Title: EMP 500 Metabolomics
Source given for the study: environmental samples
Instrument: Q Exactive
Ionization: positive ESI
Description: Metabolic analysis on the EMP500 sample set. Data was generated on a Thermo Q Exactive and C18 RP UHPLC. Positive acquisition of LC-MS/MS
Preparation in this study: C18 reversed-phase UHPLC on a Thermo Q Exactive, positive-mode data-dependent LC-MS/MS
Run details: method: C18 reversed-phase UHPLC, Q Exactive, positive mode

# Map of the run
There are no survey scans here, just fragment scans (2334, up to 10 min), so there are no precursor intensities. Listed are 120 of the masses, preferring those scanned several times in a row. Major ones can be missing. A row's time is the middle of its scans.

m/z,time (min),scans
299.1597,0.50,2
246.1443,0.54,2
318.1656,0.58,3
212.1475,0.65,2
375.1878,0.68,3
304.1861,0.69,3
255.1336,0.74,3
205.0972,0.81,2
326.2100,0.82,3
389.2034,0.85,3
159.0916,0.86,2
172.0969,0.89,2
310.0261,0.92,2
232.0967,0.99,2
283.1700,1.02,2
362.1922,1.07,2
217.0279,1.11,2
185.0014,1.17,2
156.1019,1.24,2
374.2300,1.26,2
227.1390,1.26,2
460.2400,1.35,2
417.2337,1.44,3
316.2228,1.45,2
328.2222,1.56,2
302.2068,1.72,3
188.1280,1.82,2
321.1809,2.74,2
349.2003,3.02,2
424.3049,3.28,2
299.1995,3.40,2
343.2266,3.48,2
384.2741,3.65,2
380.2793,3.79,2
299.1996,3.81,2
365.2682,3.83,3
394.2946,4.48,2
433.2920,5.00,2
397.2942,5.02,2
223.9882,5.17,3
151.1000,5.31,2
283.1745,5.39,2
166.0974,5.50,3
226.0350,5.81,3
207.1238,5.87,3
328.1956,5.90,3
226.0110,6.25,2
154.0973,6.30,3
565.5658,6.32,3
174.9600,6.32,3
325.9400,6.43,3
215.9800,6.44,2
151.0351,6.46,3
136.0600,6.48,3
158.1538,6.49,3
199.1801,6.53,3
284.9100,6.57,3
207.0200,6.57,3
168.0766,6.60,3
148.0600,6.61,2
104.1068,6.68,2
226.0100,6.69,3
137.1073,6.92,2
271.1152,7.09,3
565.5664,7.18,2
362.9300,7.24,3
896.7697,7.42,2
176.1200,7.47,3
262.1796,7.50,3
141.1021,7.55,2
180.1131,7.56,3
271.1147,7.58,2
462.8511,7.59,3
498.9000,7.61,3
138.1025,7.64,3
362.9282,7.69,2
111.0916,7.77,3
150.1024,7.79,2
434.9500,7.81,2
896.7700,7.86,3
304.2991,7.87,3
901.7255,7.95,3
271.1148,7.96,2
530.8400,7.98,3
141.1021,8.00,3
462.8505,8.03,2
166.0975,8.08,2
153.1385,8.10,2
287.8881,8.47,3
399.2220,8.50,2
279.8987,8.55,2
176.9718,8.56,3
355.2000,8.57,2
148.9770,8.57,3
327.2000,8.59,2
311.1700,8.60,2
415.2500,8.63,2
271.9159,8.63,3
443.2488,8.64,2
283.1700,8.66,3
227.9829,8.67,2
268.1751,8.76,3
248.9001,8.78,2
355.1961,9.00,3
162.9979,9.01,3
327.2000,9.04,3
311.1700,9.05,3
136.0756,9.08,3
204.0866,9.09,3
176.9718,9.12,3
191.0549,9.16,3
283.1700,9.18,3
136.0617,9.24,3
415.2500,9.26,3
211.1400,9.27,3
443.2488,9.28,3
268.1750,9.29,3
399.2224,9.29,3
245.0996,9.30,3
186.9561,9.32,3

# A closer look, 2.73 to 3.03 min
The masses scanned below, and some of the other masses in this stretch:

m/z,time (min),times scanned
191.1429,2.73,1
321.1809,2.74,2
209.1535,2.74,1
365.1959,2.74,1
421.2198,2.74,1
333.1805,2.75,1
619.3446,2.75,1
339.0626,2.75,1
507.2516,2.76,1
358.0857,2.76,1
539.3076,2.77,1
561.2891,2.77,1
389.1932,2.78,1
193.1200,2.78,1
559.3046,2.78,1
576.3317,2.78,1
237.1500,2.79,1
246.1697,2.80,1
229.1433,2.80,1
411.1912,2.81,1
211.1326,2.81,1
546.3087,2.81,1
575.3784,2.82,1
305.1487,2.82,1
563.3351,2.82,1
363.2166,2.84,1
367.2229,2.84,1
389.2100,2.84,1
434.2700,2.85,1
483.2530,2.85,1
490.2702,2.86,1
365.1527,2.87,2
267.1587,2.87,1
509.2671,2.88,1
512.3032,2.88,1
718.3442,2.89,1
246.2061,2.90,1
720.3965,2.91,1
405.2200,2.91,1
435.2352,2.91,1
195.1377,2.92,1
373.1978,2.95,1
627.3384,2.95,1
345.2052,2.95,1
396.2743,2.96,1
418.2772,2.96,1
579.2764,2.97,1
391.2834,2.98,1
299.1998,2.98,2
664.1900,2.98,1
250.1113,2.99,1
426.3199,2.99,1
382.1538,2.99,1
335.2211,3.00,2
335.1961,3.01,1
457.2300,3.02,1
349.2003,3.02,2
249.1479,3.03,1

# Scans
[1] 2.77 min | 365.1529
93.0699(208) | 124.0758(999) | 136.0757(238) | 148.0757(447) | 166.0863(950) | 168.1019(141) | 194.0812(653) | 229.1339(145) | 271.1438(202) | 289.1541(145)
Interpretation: Likely formula C18H24N2O4S ([M+H]+, ion C18H25N2O4S+).
Peak formulas, by exact mass:
- m/z 93.0699 C7H9+
- m/z 124.0758 C7H10NO+
- m/z 136.0757 C8H10NO+
- m/z 148.0757 C9H10NO+
- m/z 166.0863 C9H12NO2+ (loss of C9H13NO2S)
- m/z 168.1019 C9H14NO2+ (loss of C9H11NO2S)
- m/z 194.0812 C10H12NO3+ (loss of C8H13NOS)
- m/z 229.1339 C14H17N2O+ (loss of C4H8O3S)
- m/z 271.1438 C16H19N2O2+ (loss of C2H6O2S)
- m/z 289.1541 C16H21N2O3+ (loss of C2H4OS)

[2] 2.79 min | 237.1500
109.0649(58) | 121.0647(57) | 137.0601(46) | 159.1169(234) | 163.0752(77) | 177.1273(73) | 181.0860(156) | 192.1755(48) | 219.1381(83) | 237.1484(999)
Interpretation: Likely formula C14H20O3 ([M+H]+, ion C14H21O3+).
Peak formulas, by exact mass:
- m/z 109.0649 C7H9O+ (loss of C7H12O2)
- m/z 121.0647 C8H9O+ (loss of C6H12O2)
- m/z 137.0601 C8H9O2+ (loss of C6H12O)
- m/z 159.1169 C12H15+ (loss of C2H6O3)
- m/z 163.0752 C10H11O2+ (loss of C4H10O)
- m/z 177.1273 C12H17O+ (loss of C2H4O2)
- m/z 181.0860 C10H13O3+ (loss of C4H8)
- m/z 219.1381 C14H19O2+ (loss of H2O)
- m/z 237.1484 C14H21O3+ precursor

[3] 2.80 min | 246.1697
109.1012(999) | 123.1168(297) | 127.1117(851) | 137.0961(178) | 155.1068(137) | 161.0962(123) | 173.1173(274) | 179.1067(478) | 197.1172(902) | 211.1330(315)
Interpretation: The ion is C12H24NO4+. Class: Keto acids and derivatives.
Peak formulas, by exact mass:
- m/z 109.1012 C8H13+ (loss of C4H11NO4)
- m/z 123.1168 C9H15+ (loss of C3H9NO4)
- m/z 127.1117 C8H15O+ (loss of C4H9NO3)
- m/z 137.0961 C9H13O+
- m/z 155.1068 C9H15O2+ (loss of C3H9NO2)
- m/z 161.0962 C11H13O+
- m/z 173.1173 C9H17O3+ (loss of C3H7NO)
- m/z 179.1067 C11H15O2+
- m/z 197.1172 C11H17O3+
- m/z 211.1330 C12H19O3+ (loss of H2O + NH3)

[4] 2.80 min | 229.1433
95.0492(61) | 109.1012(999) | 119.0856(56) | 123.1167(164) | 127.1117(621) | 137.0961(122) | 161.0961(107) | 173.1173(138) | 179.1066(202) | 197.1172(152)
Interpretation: Likely formula C12H20O4 ([M+H]+, ion C12H21O4+). Class: Keto acids and derivatives.
Peak formulas, by exact mass:
- m/z 95.0492 C6H7O+ (loss of C6H14O3)
- m/z 109.1012 C8H13+ (loss of C4H8O4)
- m/z 119.0856 C9H11+
- m/z 123.1167 C9H15+ (loss of C3H6O4)
- m/z 127.1117 C8H15O+ (loss of C4H6O3)
- m/z 137.0961 C9H13O+ (loss of C3H8O3)
- m/z 161.0961 C11H13O+
- m/z 173.1173 C9H17O3+ (loss of C3H4O)
- m/z 179.1066 C11H15O2+
- m/z 197.1172 C11H17O3+ (loss of CH4O)

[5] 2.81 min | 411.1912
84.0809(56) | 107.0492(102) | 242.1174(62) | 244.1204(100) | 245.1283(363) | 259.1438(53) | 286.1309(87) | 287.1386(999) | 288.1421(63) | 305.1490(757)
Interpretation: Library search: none. Candidate ion formulas, none certain: C23H27N2O5+, score 0.76. The first would be C23H26N2O5 as [M+H]+. Under C23H27N2O5+: assigned ions: 305.1490 C16H21N2O4+, 287.1386 C16H19N2O3+, 259.1438 C15H19N2O2+, 245.1283 C14H17N2O2+, 242.1174 C15H16NO2+, 107.0492 C7H7O+, 84.0809 C5H10N+.

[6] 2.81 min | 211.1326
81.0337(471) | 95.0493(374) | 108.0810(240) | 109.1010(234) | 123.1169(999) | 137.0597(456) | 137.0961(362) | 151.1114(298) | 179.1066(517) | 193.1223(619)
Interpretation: Comes out with scan 4, and together they fit one molecule, C12H20O4, as [M+H]+ there and [M+H-H2O]+ here. The ion is then C12H19O3+.
Peak formulas, by exact mass:
- m/z 81.0337 C5H5O+ (loss of C7H14O2)
- m/z 95.0493 C6H7O+ (loss of C6H12O2)
- m/z 109.1010 C8H13+ (loss of C4H6O3)
- m/z 123.1169 C9H15+ (loss of C3H4O3)
- m/z 137.0597 C8H9O2+ (loss of C4H10O)
- m/z 137.0961 C9H13O+ (loss of C3H6O2)
- m/z 151.1114 C10H15O+ (loss of C2H4O2)
- m/z 179.1066 C11H15O2+ (loss of CH4O)
- m/z 193.1223 C12H17O2+ (loss of H2O)

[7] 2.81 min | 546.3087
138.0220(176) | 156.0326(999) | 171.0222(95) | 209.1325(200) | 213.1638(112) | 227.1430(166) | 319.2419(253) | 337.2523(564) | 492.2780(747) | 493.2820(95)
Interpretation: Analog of Cys-CA (CC(CCC(=O)NC(CS)C(=O)O)C1CCC2C3C(O)CC4CC(O)CCC4(C)C3CC(O)C12C); mass difference +34.0055, +H2O2. That gives C27H47NO8S ([M+H]+). Likely change: two hydroxyls across a double bond. The scaffold is a hypothesis.
Peak formulas, by exact mass:
- m/z 156.0326 C3H10NO4S+
- m/z 209.1325 C16H17+
- m/z 213.1638 C16H21+
- m/z 227.1430 C16H19O+
- m/z 319.2419 C24H31+
- m/z 337.2523 C24H33O+
- m/z 492.2780 C27H42NO5S+ (loss of 3 H2O)

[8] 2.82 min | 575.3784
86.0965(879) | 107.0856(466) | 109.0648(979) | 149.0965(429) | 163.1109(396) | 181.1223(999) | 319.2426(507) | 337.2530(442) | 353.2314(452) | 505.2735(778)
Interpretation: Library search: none. No confident formula. Fragments with one fitting formula: 149.0965 C10H13O+, 109.0648 C7H9O+, 107.0856 C8H11+, 86.0965 C5H12N+.

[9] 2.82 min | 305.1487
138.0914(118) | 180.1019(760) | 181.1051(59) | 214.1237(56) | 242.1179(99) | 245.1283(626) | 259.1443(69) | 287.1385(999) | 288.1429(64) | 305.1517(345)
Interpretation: The ion is C16H21N2O4+.
Peak formulas, by exact mass:
- m/z 138.0914 C8H12NO+ (loss of C8H9NO3)
- m/z 180.1019 C10H14NO2+ (loss of C6H7NO2)
- m/z 214.1237 C14H16NO+ (loss of C2H5NO3)
- m/z 242.1179 C15H16NO2+ (loss of CH5NO2)
- m/z 245.1283 C14H17N2O2+ (loss of C2H4O2)
- m/z 259.1443 C15H19N2O2+ (loss of CH2O2)
- m/z 287.1385 C16H19N2O3+ (loss of H2O)
- m/z 305.1517 C16H21N2O4+ precursor

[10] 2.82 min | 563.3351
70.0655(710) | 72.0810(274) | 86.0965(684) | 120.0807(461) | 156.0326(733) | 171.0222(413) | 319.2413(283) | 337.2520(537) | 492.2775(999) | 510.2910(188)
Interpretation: Appears at about the same time as scan 7, and the two masses fit one molecule, C27H47NO8S, as [M+H]+ there and [M+NH4]+ here. That would make the ion C27H51N2O8S+.
Structure candidates for C27H47NO8S [M+NH4]+, most likely first:
- CC(CCC(=O)NC(CO)CS(=O)(=O)O)C1CCC2C3C(O)CC4CC(O)CCC4(C)C3CC(O)C12C: 0.36
- CC(CCC(=O)NCC(O)CS(=O)(=O)O)C1CCC2C3C(O)CC4CC(O)CCC4(C)C3CC(O)C12C (in silico): 0.06
- none of these: 0.58
Peak formulas, by exact mass:
- m/z 70.0655 C4H8N+
- m/z 72.0810 C4H10N+
- m/z 86.0965 C5H12N+
- m/z 120.0807 C8H10N+
- m/z 156.0326 C3H10NO4S+
- m/z 492.2775 C27H42NO5S+
- m/z 510.2910 C27H44NO6S+ (loss of 2 H2O + NH3)

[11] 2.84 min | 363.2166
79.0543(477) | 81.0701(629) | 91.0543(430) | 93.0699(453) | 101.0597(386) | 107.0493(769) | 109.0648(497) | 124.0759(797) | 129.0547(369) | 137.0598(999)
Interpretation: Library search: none. No confident formula. Fragments with one fitting formula: 129.0547 C6H9O3+, 124.0759 C7H10NO+, 107.0493 C7H7O+, 101.0597 C5H9O2+, 93.0699 C7H9+, 91.0543 C7H7+, 81.0701 C6H9+, 79.0543 C6H7+.

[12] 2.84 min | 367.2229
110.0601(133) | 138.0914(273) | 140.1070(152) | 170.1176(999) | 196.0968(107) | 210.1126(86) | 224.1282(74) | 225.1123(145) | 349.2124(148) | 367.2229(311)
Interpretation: Ion formula probably C19H31N2O5+.
Peak formulas, by exact mass:
- m/z 110.0601 C6H8NO+
- m/z 138.0914 C8H12NO+
- m/z 140.1070 C8H14NO+
- m/z 170.1176 C9H16NO2+ (loss of C10H15NO3)
- m/z 196.0968 C10H14NO3+ (loss of C9H17NO2)
- m/z 210.1126 C11H16NO3+ (loss of C8H15NO2)
- m/z 224.1282 C12H18NO3+ (loss of C7H13NO2)
- m/z 225.1123 C12H17O4+ (loss of C7H14N2O)
- m/z 349.2124 C19H29N2O4+ (loss of H2O)
- m/z 367.2229 C19H31N2O5+ precursor

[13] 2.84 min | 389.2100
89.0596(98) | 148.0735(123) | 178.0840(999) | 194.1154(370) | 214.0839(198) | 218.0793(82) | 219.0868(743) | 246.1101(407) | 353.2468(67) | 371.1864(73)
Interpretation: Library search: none. No confident formula. Fragments with one fitting formula: 89.0596 C4H9O2+.

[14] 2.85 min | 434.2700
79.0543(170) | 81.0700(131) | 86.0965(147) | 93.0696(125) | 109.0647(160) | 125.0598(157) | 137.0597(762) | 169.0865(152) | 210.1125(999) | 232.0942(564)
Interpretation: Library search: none. No confident formula. Fragments with one fitting formula: 169.0865 C9H13O3+, 125.0598 C7H9O2+, 93.0696 C7H9+, 86.0965 C5H12N+, 81.0700 C6H9+, 79.0543 C6H7+.

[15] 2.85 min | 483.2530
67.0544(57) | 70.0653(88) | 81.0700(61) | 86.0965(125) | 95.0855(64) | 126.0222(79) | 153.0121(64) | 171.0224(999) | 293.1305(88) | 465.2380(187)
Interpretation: Ion formula probably C20H39N2O11+. Another ion of the same compound would help confirm this.
Peak formulas, by exact mass:
- m/z 67.0544 C5H7+
- m/z 70.0653 C4H8N+
- m/z 81.0700 C6H9+
- m/z 86.0965 C5H12N+
- m/z 95.0855 C7H11+

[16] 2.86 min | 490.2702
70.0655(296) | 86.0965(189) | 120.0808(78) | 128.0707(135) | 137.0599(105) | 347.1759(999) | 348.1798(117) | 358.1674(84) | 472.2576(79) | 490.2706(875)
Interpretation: Ion formula probably C29H36N3O4+.
Peak formulas, by exact mass:
- m/z 70.0655 C4H8N+
- m/z 86.0965 C5H12N+
- m/z 120.0808 C8H10N+
- m/z 128.0707 C6H10NO2+
- m/z 137.0599 C8H9O2+
- m/z 347.1759 C22H23N2O2+ (loss of C7H13NO2)
- m/z 472.2576 C29H34N3O3+ (loss of H2O)
- m/z 490.2706 C29H36N3O4+ precursor

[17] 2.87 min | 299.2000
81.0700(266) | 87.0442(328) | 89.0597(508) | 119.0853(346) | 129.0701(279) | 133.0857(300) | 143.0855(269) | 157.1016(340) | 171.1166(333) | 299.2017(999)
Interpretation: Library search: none. No confident formula. Fragments with one fitting formula: 171.1166 C13H15+, 157.1016 C12H13+, 143.0855 C11H11+, 129.0701 C10H9+, 119.0853 C9H11+, 89.0597 C4H9O2+, 87.0442 C4H7O2+, 81.0700 C6H9+.

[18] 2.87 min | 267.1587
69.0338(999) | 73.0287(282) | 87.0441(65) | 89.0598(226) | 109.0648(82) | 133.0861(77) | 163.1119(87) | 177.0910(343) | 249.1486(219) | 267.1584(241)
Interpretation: The ion is C15H23O4+.
Peak formulas, by exact mass:
- m/z 69.0338 C4H5O+ (loss of C11H18O3)
- m/z 73.0287 C3H5O2+ (loss of C12H18O2)
- m/z 87.0441 C4H7O2+ (loss of C11H16O2)
- m/z 109.0648 C7H9O+ (loss of C8H14O3)
- m/z 163.1119 C11H15O+ (loss of C4H8O3)
- m/z 177.0910 C11H13O2+ (loss of C4H10O2)
- m/z 249.1486 C15H21O3+ (loss of H2O)
- m/z 267.1584 C15H23O4+ precursor

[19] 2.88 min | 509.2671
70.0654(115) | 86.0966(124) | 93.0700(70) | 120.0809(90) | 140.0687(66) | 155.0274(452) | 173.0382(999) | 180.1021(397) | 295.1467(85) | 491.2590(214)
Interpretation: Ion formula probably C26H41N2O6S+.
Peak formulas, by exact mass:
- m/z 70.0654 C4H8N+
- m/z 86.0966 C5H12N+
- m/z 93.0700 C7H9+
- m/z 120.0809 C8H10N+
- m/z 155.0274 C6H7N2OS+
- m/z 180.1021 C10H14NO2+
- m/z 295.1467 C15H23N2O2S+
- m/z 491.2590 C26H39N2O5S+ (loss of H2O)

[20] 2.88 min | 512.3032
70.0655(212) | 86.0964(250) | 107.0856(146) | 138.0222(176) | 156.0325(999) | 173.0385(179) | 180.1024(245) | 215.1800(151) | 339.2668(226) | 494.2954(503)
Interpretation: The ion is best explained as C27H46NO6S+.
Peak formulas, by exact mass:
- m/z 70.0655 C4H8N+
- m/z 86.0964 C5H12N+
- m/z 107.0856 C8H11+
- m/z 138.0222 C3H8NO3S+
- m/z 156.0325 C3H10NO4S+
- m/z 180.1024 C10H14NO2+
- m/z 215.1800 C16H23+
- m/z 339.2668 C24H35O+
- m/z 494.2954 C27H44NO5S+ (loss of H2O)

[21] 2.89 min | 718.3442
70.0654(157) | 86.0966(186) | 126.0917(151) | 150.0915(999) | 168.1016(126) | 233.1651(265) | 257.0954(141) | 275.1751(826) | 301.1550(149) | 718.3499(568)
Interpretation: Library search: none. No confident formula. Fragments with one fitting formula: 150.0915 C9H12NO+, 126.0917 C7H12NO+, 86.0966 C5H12N+, 70.0654 C4H8N+.

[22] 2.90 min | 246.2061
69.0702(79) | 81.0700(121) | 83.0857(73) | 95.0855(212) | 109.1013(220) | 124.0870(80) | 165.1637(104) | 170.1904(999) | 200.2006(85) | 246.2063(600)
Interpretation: Likely formula C13H27NO3 ([M+H]+, ion C13H28NO3+).
Peak formulas, by exact mass:
- m/z 69.0702 C5H9+ (loss of C8H19NO3)
- m/z 81.0700 C6H9+
- m/z 83.0857 C6H11+ (loss of C7H17NO3)
- m/z 95.0855 C7H11+
- m/z 109.1013 C8H13+
- m/z 165.1637 C12H21+
- m/z 170.1904 C11H24N+ (loss of C2H4O3)
- m/z 200.2006 C12H26NO+ (loss of CH2O2)
- m/z 246.2063 C13H28NO3+ precursor

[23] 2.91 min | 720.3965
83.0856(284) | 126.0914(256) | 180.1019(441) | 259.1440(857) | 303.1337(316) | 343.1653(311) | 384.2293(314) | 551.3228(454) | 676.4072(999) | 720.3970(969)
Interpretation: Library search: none. No confident formula. Losses from the precursor: CO2 to 676.4072. Fragments with one fitting formula: 126.0914 C7H12NO+, 83.0856 C6H11+.

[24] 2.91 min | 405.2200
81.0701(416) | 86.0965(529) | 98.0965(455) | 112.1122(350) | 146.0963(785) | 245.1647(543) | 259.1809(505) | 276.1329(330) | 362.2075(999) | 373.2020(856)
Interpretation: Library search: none. No confident formula. Fragments with one fitting formula: 146.0963 C10H12N+, 112.1122 C7H14N+, 98.0965 C6H12N+, 86.0965 C5H12N+, 81.0701 C6H9+.

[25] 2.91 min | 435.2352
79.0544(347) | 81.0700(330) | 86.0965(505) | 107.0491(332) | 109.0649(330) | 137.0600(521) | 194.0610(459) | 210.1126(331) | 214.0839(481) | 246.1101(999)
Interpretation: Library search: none. No confident formula. Fragments with one fitting formula: 109.0649 C7H9O+, 107.0491 C7H7O+, 86.0965 C5H12N+, 81.0700 C6H9+, 79.0544 C6H7+.

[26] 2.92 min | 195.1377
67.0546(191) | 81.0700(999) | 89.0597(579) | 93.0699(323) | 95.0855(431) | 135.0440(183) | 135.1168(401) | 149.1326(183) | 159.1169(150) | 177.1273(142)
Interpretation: The ion is C12H19O2+.
Peak formulas, by exact mass:
- m/z 67.0546 C5H7+ (loss of C7H12O2)
- m/z 81.0700 C6H9+ (loss of C6H10O2)
- m/z 93.0699 C7H9+ (loss of C5H10O2)
- m/z 95.0855 C7H11+ (loss of C5H8O2)
- m/z 135.1168 C10H15+ (loss of C2H4O2)
- m/z 149.1326 C11H17+ (loss of CH2O2)
- m/z 159.1169 C12H15+ (loss of 2 H2O)
- m/z 177.1273 C12H17O+ (loss of H2O)

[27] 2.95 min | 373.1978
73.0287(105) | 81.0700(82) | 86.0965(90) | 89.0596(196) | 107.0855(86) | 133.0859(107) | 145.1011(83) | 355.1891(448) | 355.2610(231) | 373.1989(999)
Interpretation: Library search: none. No confident formula. Losses from the precursor: H2O to 355.1891. Fragments with one fitting formula: 145.1011 C11H13+, 133.0859 C6H13O3+, 107.0855 C8H11+, 89.0596 C4H9O2+, 86.0965 C5H12N+, 81.0700 C6H9+, 73.0287 C3H5O2+.

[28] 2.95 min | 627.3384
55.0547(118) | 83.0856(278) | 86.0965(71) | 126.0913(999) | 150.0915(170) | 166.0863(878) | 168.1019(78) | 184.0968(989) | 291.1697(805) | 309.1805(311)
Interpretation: Ion formula probably C33H47N4O8+.
Peak formulas, by exact mass:
- m/z 55.0547 C4H7+
- m/z 83.0856 C6H11+
- m/z 86.0965 C5H12N+
- m/z 126.0913 C7H12NO+
- m/z 150.0915 C9H12NO+
- m/z 166.0863 C9H12NO2+
- m/z 168.1019 C9H14NO2+
- m/z 184.0968 C9H14NO3+
- m/z 291.1697 C16H23N2O3+
- m/z 309.1805 C16H25N2O4+

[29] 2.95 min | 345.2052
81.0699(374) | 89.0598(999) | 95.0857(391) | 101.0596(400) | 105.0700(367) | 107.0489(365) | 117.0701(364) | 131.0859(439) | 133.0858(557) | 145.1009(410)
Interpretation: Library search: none. No confident formula. Fragments with one fitting formula: 145.1009 C11H13+, 131.0859 C10H11+, 117.0701 C9H9+, 105.0700 C8H9+, 95.0857 C7H11+, 89.0598 C4H9O2+, 81.0699 C6H9+.

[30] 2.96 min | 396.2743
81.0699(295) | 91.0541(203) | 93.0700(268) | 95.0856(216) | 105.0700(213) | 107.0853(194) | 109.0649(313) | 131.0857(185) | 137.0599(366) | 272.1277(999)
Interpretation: The ion is C22H38NO5+.
Structure candidates for C22H34O5 [M+NH4]+, most likely first:
- O=C(O)CCCC(O)C(O)C=CC=CC=CC=CC1(O)CCCCCCC1: 0.08
- COC(=O)CCCC(O)C(O)C=CC=CC=CC=CC(O)C1CCCCC1: 0.05
- none of these: 0.87
Peak formulas, by exact mass:
- m/z 81.0699 C6H9+
- m/z 91.0541 C7H7+
- m/z 93.0700 C7H9+
- m/z 95.0856 C7H11+
- m/z 105.0700 C8H9+
- m/z 107.0853 C8H11+
- m/z 109.0649 C7H9O+
- m/z 131.0857 C10H11+
- m/z 137.0599 C8H9O2+

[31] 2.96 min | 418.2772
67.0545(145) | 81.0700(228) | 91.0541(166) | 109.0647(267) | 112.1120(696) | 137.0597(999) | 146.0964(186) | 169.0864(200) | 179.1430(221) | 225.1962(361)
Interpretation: Ion formula probably C21H40NO7+.
Peak formulas, by exact mass:
- m/z 67.0545 C5H7+
- m/z 81.0700 C6H9+
- m/z 91.0541 C7H7+
- m/z 109.0647 C7H9O+
- m/z 137.0597 C8H9O2+
- m/z 169.0864 C9H13O3+
- m/z 179.1430 C12H19O+

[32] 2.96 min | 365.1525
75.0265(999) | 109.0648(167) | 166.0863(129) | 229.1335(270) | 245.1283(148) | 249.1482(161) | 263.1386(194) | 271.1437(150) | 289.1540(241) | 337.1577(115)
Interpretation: Likely formula C18H24N2O4S ([M+H]+, ion C18H25N2O4S+).
Peak formulas, by exact mass:
- m/z 75.0265 C3H7S+
- m/z 109.0648 C7H9O+
- m/z 166.0863 C9H12NO2+ (loss of C9H13NO2S)
- m/z 229.1335 C14H17N2O+ (loss of C4H8O3S)
- m/z 245.1283 C14H17N2O2+ (loss of C4H8O2S)
- m/z 249.1482 C15H21O3+ (loss of C3H4N2OS)
- m/z 263.1386 C14H19N2O3+ (loss of C4H6OS)
- m/z 271.1437 C16H19N2O2+ (loss of C2H6O2S)
- m/z 289.1540 C16H21N2O3+ (loss of C2H4OS)
- m/z 337.1577 C17H25N2O3S+ (loss of CO)

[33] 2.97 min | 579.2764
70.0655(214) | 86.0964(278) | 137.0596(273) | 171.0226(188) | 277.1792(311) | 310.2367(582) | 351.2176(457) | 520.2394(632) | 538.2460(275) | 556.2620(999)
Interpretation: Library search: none. No confident formula. Fragments with one fitting formula: 86.0964 C5H12N+, 70.0655 C4H8N+.

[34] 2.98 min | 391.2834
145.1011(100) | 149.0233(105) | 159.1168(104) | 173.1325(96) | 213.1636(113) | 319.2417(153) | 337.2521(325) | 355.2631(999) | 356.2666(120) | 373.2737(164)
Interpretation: cholic acid, C24H40O5, [M+H-H2O]+, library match (level 2). SMILES CC(CCC(=O)O)C1CCC2C3C(O)CC4CC(O)CCC4(C)C3CC(O)C12C Alternative with the same formula: 3a,4b,7a-trihydroxy-5b-cholanoic acid (CC(CCC(=O)O)C1CCC2C3C(O)CC4C(O)C(O)CCC4(C)C3CCC12C).
Peak formulas, by exact mass:
- m/z 145.1011 C11H13+
- m/z 159.1168 C12H15+
- m/z 173.1325 C13H17+
- m/z 213.1636 C16H21+ (loss of C8H18O4)
- m/z 319.2417 C24H31+
- m/z 337.2521 C24H33O+ (loss of 3 H2O)
- m/z 355.2631 C24H35O2+ (loss of 2 H2O)
- m/z 373.2737 C24H37O3+ (loss of H2O)

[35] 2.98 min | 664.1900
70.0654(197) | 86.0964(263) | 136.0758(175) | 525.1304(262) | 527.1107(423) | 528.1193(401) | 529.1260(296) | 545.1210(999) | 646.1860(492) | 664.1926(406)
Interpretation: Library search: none. Candidate ion formulas, none certain: C23H38NO21+, score 0.22. Fragments with one fitting formula: 136.0758 C8H10NO+, 86.0964 C5H12N+, 70.0654 C4H8N+.

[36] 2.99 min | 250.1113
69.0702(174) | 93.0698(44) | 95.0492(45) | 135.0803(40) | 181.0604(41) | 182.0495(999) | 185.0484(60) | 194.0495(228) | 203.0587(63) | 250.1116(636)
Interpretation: Likely formula C11H15N5S ([M+H]+, ion C11H16N5S+).
Structure candidates for C11H15N5S [M+H]+, most likely first:
- N-(3-methylbut-2-enyl)-2-methylsulfanyl-7H-purin-6-amine, CSc1nc(NCC=C(C)C)c2[nH]cnc2n1: 0.52
- none of these: 0.48
Peak formulas, by exact mass:
- m/z 69.0702 C5H9+ (loss of C6H7N5S)
- m/z 93.0698 C7H9+ (loss of C4H7N5S)
- m/z 182.0495 C6H8N5S+ (loss of C5H8)
- m/z 194.0495 C7H8N5S+ (loss of C4H8)
- m/z 250.1116 C11H16N5S+ precursor

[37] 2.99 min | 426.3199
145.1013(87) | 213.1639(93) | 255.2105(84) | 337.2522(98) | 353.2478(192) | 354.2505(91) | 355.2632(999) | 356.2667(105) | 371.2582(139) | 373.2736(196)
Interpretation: [M+NH4]+ of C24H40O5. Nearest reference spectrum cholic acid, CC(CCC(=O)O)C1CCC2C3C(O)CC4CC(O)CCC4(C)C3CC(O)C12C; the fit is partial, so an isomer is as likely.
Peak formulas, by exact mass:
- m/z 145.1013 C11H13+
- m/z 213.1639 C16H21+
- m/z 337.2522 C24H33O+
- m/z 355.2632 C24H35O2+
- m/z 373.2736 C24H37O3+ (loss of 2 H2O + NH3)

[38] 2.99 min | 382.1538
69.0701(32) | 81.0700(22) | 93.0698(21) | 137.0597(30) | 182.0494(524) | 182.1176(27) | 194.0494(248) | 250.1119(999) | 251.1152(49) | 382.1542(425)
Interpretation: [M+H]+ of C16H23N5O4S, probably CSc1nc(NCC=C(C)C)c2ncn(C3OC(CO)C(O)C3O)c2n1.
Structure candidates for C16H23N5O4S [M+H]+, most likely first:
- CSc1nc(NCC=C(C)C)c2ncn(C3OC(CO)C(O)C3O)c2n1: 0.74
- none of these: 0.26
Peak formulas, by exact mass:
- m/z 182.0494 C6H8N5S+
- m/z 194.0494 C7H8N5S+ (loss of C9H16O4)
- m/z 250.1119 C11H16N5S+ (*n1cnc2c(NCC=C(C)C)nc(SC)nc21)
- m/z 382.1542 C16H24N5O4S+ precursor

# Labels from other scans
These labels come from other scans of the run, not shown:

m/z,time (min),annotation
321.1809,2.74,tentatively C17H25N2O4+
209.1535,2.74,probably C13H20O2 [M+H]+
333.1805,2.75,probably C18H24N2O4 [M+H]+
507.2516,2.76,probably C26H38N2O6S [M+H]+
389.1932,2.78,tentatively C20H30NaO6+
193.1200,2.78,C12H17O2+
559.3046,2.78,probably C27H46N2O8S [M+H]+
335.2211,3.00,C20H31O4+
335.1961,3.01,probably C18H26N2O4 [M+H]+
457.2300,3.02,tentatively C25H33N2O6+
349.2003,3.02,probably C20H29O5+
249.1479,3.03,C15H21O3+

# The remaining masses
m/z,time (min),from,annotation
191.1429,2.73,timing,probably [M+H-H2O]+ of the molecule that gives 209.1535 (C13H20O2)
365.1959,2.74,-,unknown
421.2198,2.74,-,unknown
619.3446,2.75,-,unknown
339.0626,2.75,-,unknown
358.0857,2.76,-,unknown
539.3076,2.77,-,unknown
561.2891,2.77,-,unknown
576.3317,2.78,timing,probably [M+NH4]+ of the molecule that gives 559.3046 (C27H46N2O8S)
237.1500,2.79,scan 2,probably C14H20O3 [M+H]+
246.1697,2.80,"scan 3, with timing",probably [M+NH4]+ of the molecule that gives 229.1433 (C12H20O4)
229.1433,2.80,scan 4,probably C12H20O4 [M+H]+
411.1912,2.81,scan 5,unknown
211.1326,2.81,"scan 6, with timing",probably [M+H-H2O]+ of the molecule that gives 229.1433 (C12H20O4)
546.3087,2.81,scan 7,probably C27H47NO8S [M+H]+
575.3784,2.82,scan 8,unknown
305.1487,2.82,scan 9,C16H21N2O4+
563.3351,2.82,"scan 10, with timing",probably [M+NH4]+ of the molecule that gives 546.3087 (C27H47NO8S)
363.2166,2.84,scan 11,unknown
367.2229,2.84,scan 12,tentatively C19H31N2O5+
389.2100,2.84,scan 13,unknown
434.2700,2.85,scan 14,unknown
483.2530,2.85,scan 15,tentatively C20H39N2O11+
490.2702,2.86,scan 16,tentatively C29H36N3O4+
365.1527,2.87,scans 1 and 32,probably C18H24N2O4S [M+H]+
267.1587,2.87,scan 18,C15H23O4+
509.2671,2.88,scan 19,tentatively C26H41N2O6S+
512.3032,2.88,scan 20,C27H46NO6S+
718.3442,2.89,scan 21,unknown
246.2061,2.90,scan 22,probably C13H27NO3 [M+H]+
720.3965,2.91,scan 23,unknown
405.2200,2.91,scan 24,unknown
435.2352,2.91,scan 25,unknown
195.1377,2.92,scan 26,C12H19O2+
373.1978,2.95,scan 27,unknown
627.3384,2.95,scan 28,tentatively C33H47N4O8+
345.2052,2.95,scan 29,unknown
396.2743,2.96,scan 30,C22H38NO5+
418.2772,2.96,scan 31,tentatively C21H40NO7+
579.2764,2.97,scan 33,unknown
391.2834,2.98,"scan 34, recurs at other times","putatively cholic acid or an isomer, C24H40O5 [M+H-H2O]+ (perhaps background, or a peak's tail)"
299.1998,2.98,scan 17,unknown
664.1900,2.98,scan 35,unknown
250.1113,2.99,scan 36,probably C11H15N5S [M+H]+
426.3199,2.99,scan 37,"tentatively cholic acid or an isomer, C24H40O5 [M+NH4]+"
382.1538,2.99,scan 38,"likely CSc1nc(NCC=C(C)C)c2ncn(C3OC(CO)C(O)C3O)c2n1, C16H23N5O4S [M+H]+"

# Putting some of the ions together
- At 2.74 min, 2 masses probably come from one molecule, C13H20O2: 209.1535 [M+H]+ and 191.1429 [M+H-H2O]+.
- At 2.78 min, 2 masses probably come from one molecule, C27H46N2O8S: 559.3046 [M+H]+ and 576.3317 [M+NH4]+.
- At 2.80 min, 3 masses probably come from one molecule, C12H20O4: 229.1433 [M+H]+, 246.1697 [M+NH4]+ and 211.1326 [M+H-H2O]+.
- At 2.81 min, 2 masses probably come from one molecule, C27H47NO8S: 546.3087 [M+H]+ and 563.3351 [M+NH4]+.